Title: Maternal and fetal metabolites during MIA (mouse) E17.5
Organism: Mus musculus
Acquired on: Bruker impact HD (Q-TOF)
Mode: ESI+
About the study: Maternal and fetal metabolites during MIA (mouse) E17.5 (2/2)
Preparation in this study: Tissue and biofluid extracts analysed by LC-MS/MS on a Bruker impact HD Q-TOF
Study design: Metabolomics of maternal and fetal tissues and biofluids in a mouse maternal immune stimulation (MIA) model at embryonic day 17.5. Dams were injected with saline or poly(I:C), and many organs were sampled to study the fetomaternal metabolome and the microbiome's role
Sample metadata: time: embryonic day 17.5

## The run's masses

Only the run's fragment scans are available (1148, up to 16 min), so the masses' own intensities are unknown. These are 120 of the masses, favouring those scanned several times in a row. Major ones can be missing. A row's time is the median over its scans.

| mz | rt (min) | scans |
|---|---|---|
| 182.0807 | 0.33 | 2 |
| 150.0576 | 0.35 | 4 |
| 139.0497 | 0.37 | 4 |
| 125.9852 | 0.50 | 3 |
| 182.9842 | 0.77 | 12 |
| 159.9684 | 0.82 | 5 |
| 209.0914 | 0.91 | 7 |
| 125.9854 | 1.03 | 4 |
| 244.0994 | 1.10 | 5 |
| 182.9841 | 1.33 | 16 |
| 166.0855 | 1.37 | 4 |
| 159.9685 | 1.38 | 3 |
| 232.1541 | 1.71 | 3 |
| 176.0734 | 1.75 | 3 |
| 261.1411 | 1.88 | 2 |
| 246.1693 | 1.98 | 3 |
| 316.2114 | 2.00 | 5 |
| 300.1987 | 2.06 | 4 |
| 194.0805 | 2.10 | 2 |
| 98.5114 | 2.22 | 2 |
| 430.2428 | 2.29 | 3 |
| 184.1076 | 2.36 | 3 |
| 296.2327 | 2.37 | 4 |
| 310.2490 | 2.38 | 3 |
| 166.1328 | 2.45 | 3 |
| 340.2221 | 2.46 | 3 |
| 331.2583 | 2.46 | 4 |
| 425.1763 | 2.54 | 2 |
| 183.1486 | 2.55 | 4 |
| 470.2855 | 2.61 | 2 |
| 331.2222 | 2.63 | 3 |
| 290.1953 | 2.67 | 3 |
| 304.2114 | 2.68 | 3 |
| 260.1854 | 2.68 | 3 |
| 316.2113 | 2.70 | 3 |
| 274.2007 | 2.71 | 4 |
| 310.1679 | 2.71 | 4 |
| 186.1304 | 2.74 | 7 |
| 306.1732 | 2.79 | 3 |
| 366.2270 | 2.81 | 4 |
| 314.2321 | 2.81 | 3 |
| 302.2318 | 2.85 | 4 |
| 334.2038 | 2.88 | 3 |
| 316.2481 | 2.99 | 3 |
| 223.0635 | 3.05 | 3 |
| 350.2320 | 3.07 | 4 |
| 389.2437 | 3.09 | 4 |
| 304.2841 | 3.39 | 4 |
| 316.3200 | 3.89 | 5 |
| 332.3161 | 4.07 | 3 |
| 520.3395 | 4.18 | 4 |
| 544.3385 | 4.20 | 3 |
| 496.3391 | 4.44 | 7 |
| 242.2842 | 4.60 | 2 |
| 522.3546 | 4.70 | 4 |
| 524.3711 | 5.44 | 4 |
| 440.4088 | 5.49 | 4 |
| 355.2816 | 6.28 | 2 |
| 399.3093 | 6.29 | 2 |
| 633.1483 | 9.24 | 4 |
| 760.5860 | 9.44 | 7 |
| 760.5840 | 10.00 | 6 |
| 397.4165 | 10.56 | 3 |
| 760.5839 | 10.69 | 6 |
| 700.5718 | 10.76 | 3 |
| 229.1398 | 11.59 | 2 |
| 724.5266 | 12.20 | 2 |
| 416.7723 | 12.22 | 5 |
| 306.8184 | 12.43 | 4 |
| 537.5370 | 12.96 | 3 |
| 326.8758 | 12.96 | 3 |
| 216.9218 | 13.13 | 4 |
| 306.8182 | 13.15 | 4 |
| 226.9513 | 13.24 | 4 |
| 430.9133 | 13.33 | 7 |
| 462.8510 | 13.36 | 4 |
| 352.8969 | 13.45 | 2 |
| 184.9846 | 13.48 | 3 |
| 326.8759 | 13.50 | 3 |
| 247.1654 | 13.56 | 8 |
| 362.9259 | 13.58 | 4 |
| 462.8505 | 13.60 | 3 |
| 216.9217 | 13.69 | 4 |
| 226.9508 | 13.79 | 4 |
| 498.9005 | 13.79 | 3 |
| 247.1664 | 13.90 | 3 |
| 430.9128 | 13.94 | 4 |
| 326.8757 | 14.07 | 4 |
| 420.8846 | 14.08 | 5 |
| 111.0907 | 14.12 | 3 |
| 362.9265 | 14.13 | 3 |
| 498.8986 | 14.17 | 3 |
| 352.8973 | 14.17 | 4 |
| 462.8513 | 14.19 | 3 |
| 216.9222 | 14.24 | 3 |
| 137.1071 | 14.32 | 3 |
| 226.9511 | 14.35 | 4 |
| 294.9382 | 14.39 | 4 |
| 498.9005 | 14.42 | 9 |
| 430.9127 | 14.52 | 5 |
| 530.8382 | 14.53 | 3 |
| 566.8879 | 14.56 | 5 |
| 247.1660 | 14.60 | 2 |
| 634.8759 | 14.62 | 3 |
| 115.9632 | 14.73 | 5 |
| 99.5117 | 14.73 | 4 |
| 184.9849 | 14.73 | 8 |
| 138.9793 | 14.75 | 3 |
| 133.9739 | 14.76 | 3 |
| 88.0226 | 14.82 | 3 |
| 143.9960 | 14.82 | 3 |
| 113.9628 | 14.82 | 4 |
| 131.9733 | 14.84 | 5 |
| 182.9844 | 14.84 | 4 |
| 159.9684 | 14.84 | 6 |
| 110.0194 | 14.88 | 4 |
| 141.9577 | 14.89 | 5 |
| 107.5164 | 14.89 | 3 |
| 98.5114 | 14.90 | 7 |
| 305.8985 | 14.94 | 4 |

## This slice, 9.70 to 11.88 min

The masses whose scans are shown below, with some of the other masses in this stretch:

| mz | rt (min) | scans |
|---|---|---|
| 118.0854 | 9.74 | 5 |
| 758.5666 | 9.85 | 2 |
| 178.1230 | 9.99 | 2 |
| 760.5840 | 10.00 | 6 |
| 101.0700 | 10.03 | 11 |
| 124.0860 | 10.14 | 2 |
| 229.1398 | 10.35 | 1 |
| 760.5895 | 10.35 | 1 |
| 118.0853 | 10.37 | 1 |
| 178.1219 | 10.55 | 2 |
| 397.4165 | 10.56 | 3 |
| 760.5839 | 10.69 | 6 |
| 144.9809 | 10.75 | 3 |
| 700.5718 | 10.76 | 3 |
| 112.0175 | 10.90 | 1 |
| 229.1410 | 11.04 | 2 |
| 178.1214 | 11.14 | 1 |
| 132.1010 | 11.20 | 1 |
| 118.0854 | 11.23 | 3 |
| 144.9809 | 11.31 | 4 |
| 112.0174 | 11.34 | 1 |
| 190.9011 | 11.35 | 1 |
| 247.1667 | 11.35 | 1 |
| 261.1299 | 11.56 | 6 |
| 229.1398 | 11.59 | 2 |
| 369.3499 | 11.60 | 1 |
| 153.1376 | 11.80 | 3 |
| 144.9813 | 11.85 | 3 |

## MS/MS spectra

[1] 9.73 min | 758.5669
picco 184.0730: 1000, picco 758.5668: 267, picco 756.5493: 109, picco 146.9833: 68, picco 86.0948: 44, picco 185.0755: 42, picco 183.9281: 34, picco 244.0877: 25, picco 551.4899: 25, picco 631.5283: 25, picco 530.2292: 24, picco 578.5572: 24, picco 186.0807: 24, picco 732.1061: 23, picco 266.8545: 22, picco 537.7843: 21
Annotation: Probably PC 34:2, C42H80NO8P, as [M+H]+. This scan alone may not settle the call. Estimated probability 0.78.
Peak assignments:
146.9833 C4H4O4P+
184.0730 C5H15NO4P+
758.5668 C42H81NO8P+ (precursor)

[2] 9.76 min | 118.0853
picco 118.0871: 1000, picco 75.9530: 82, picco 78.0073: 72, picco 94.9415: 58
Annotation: Best ion formula, uncertain: C5H12NO2+. This scan alone may not settle the call.

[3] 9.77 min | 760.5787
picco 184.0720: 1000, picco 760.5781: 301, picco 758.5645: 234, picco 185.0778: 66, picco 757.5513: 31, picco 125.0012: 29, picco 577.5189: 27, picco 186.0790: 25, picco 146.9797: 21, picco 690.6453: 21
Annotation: A weak lead: PC 34:1, C42H82NO8P, [M+H]+. This scan alone may not settle the call. Estimated probability 0.54.
Peak assignments:
184.0720 C5H15NO4P+
760.5781 C42H83NO8P+ (precursor)

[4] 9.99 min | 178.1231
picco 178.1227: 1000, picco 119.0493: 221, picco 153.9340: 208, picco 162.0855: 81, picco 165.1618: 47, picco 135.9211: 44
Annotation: Best ion formula, uncertain: C11H16NO+.

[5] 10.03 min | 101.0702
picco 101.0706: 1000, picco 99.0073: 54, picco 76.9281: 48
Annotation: Best ion formula, uncertain: C4H9N2O+. This scan alone may not settle the call.

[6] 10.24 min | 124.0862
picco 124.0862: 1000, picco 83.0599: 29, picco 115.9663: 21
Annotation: Best ion formula, uncertain: C6H10N3+. This scan alone may not settle the call. Estimated probability 0.89.
Peak assignments:
83.0599 C4H7N2+ (loss of C2H3N)
124.0862 C6H10N3+ (precursor)

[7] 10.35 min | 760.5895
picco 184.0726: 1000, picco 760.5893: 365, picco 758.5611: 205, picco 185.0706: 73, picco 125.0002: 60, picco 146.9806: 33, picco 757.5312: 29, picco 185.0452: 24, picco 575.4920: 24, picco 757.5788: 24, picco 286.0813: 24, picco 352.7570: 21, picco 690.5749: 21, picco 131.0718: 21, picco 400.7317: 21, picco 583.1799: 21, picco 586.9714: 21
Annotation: Ion C42H83NO8P+, likely [M+H]+ of C42H82NO8P; structure open. Estimated probability 0.90. Class: Glycerophospholipids.
Peak assignments:
125.0002 C2H6O4P+
184.0726 C5H15NO4P+
760.5893 C42H83NO8P+ (precursor)

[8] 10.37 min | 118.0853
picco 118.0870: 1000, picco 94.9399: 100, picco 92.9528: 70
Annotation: Composition C5H12NO2+; not identified further. This scan alone may not settle the call.

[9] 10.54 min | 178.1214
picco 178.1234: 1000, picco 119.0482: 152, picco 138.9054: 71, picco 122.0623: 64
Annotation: Best ion formula, uncertain: C11H16NO+. This scan alone may not settle the call. Estimated probability 0.77.
Peak assignments:
119.0482 C8H7O+ (loss of C3H9N)
178.1234 C11H16NO+ (precursor)

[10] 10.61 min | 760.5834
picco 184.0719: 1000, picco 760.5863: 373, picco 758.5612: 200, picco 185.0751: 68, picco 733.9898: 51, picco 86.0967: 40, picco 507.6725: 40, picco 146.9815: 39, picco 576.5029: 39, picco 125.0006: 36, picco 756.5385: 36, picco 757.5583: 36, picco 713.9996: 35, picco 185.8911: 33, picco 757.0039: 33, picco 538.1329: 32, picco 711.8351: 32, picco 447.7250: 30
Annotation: Ion C42H83NO8P+, likely [M+H]+ of C42H82NO8P; structure open. Estimated probability 0.90. Class: Glycerophospholipids. This scan alone may not settle the call.
Peak assignments:
86.0967 C5H12N+
184.0719 C5H15NO4P+
760.5863 C42H83NO8P+ (precursor)

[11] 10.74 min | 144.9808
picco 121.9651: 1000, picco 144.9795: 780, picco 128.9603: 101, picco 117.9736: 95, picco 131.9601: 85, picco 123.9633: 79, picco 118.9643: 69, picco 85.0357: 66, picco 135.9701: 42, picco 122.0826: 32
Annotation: Reads as inorganic or metal-containing ion. Estimated probability 0.80.

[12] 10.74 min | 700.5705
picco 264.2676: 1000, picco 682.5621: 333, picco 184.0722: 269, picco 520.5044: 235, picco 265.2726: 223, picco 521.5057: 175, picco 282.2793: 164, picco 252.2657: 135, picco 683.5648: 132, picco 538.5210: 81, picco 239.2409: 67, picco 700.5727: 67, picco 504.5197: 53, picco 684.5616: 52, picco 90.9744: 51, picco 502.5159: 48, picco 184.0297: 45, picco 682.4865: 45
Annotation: HexCer 18:1;O2/16:0, C40H77NO8, [M+H]+; hexosylceramide by its class-specific fragments.
Peak assignments:
264.2676 C18H34N+
282.2793 C18H36NO+
520.5044 C34H66NO2+
521.5057 C38H65+
538.5210 C34H68NO3+
682.5621 C40H76NO7+ (loss of H2O)
700.5727 C40H78NO8+ (precursor)

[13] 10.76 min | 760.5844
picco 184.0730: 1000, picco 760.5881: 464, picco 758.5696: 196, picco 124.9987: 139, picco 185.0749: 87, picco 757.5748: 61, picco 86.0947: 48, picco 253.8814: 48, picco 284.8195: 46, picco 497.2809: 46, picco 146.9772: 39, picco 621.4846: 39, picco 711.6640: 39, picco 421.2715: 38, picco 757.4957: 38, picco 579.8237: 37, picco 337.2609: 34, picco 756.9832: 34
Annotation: Ion C42H83NO8P+, likely [M+H]+ of C42H82NO8P; structure open. Estimated probability 0.93. Class: Glycerophospholipids.
Peak assignments:
124.9987 C2H6O4P+
184.0730 C5H15NO4P+
760.5881 C42H83NO8P+ (precursor)

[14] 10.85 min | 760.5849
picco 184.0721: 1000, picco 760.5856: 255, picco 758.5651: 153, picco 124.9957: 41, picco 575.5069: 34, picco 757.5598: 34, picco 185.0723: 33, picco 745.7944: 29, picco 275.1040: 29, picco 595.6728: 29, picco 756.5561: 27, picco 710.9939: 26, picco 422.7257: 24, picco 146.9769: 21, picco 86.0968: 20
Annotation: Lipid PC 34:1 (C42H82NO8P, [M+H]+); chains and positions are not fixed. This scan alone may not settle the call. Estimated probability 0.90.
Peak assignments:
184.0721 C5H15NO4P+
760.5856 C42H83NO8P+ (precursor)

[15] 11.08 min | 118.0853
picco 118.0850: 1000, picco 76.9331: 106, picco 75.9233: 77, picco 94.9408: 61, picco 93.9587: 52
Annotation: Best ion formula, uncertain: C5H12NO2+. This scan alone may not settle the call.

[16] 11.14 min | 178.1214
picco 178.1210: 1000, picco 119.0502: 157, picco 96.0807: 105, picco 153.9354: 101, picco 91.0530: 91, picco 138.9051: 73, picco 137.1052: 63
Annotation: Composition C11H16NO+; not identified further. This scan alone may not settle the call. Estimated probability 0.92.
Chance of each structure for C11H16NO [M]+:
trimethyl(phenacyl)azanium, C[N+](C)(C)CC(=O)c1ccccc1, p=16%
[(E)-2-(4-hydroxyphenyl)ethenyl]-trimethylazanium, C[N+](C)(C)C=Cc1ccc(O)cc1, p=6%
trimethyl-(4-methylbenzoyl)azanium, Cc1ccc(C(=O)[N+](C)(C)C)cc1, p=5%
(2-formylphenyl)methyl-trimethylazanium, C[N+](C)(C)Cc1ccccc1C=O, p=4%
none of these, p=69%
Peak assignments:
91.0530 C7H7+ (loss of C4H9NO)
96.0807 C6H10N+ (loss of C5H6O)
119.0502 C8H7O+ (loss of C3H9N)
178.1210 C11H16NO+ (precursor)

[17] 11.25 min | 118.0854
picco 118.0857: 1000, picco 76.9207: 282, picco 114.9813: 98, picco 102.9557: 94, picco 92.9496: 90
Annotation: Best ion formula, uncertain: C5H12NO2+. This scan alone may not settle the call.

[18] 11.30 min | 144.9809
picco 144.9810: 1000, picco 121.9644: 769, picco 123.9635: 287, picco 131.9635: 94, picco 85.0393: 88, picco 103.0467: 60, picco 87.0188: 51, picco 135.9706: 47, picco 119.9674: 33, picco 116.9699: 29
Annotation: Reads as inorganic or metal-containing ion. Estimated probability 0.80.

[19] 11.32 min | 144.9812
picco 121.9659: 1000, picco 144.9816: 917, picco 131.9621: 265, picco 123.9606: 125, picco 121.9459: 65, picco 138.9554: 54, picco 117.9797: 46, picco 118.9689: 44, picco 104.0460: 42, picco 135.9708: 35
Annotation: Reads as inorganic or metal-containing ion. Estimated probability 0.80.

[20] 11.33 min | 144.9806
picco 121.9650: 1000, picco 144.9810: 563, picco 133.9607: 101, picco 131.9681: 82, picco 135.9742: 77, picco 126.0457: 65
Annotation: Reads as inorganic or metal-containing ion. Estimated probability 0.80.

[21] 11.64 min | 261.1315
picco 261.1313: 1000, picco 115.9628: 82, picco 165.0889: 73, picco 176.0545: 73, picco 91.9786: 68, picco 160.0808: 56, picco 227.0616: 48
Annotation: Reads as inorganic or metal-containing ion. This scan alone may not settle the call. Estimated probability 0.78.

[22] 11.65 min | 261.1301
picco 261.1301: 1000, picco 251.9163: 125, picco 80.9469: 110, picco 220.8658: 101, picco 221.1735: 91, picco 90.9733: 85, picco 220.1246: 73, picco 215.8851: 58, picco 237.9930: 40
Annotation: Reads as inorganic or metal-containing ion. This scan alone may not settle the call. Estimated probability 0.78.

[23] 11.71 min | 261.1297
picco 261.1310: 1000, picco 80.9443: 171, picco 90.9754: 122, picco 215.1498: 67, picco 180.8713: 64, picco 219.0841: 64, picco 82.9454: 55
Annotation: Reads as inorganic or metal-containing ion. Estimated probability 0.80.

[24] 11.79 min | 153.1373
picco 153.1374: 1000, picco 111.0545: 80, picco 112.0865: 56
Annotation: Best ion formula, uncertain: C9H17N2+. This scan alone may not settle the call.

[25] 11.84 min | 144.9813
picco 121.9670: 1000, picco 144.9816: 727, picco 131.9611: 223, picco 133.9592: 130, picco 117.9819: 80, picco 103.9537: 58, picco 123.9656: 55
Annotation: Reads as inorganic or metal-containing ion. Estimated probability 0.80.

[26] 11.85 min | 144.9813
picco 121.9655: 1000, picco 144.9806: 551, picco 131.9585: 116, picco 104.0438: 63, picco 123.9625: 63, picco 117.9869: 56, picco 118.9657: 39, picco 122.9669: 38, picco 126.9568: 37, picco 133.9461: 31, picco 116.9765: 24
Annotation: Reads as inorganic or metal-containing ion. Estimated probability 0.80.

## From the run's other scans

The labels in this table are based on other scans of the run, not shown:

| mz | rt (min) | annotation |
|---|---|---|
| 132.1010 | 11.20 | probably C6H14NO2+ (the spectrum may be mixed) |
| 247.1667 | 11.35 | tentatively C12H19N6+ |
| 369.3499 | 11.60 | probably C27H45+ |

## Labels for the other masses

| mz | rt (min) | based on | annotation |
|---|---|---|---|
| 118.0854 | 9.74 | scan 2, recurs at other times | tentatively C5H12NO2+ (perhaps background, or a peak's tail) |
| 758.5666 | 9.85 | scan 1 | likely PC 34:2, C42H80NO8P [M+H]+ |
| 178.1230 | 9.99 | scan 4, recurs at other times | tentatively C11H16NO+ (perhaps background, or a peak's tail) |
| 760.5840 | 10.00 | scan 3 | tentatively PC 34:1, C42H82NO8P [M+H]+ |
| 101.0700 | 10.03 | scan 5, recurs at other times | tentatively C4H9N2O+ (perhaps background, or a peak's tail) |
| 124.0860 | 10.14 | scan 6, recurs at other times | tentatively C6H10N3+ (perhaps background, or a peak's tail) |
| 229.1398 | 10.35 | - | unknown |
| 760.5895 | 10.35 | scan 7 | probably C42H82NO8P [M+H]+ |
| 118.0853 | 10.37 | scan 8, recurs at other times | probably C5H12NO2+ (perhaps background, or a peak's tail) |
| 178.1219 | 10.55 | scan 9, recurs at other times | tentatively C11H16NO+ (perhaps background, or a peak's tail) |
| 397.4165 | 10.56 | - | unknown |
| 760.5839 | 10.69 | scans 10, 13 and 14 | likely PC 34:1, C42H82NO8P [M+H]+ |
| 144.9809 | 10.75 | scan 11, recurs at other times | probably an inorganic or metal-containing ion (perhaps background, or a peak's tail) |
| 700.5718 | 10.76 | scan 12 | HexCer 18:1;O2/16:0, C40H77NO8 [M+H]+ |
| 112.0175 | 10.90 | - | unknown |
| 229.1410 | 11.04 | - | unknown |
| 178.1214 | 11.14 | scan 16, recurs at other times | probably C11H16NO+ (perhaps background, or a peak's tail) |
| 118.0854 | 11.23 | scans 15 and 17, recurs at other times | tentatively C5H12NO2+ (perhaps background, or a peak's tail) |
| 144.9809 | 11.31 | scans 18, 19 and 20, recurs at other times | probably an inorganic or metal-containing ion (perhaps background, or a peak's tail) |
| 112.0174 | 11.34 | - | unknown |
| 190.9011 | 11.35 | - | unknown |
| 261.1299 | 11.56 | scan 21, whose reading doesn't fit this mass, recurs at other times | unknown (perhaps background, or a peak's tail) |
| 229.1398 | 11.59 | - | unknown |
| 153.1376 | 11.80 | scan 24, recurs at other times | tentatively C9H17N2+ (perhaps background, or a peak's tail) |
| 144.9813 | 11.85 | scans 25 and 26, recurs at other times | probably an inorganic or metal-containing ion (perhaps background, or a peak's tail) |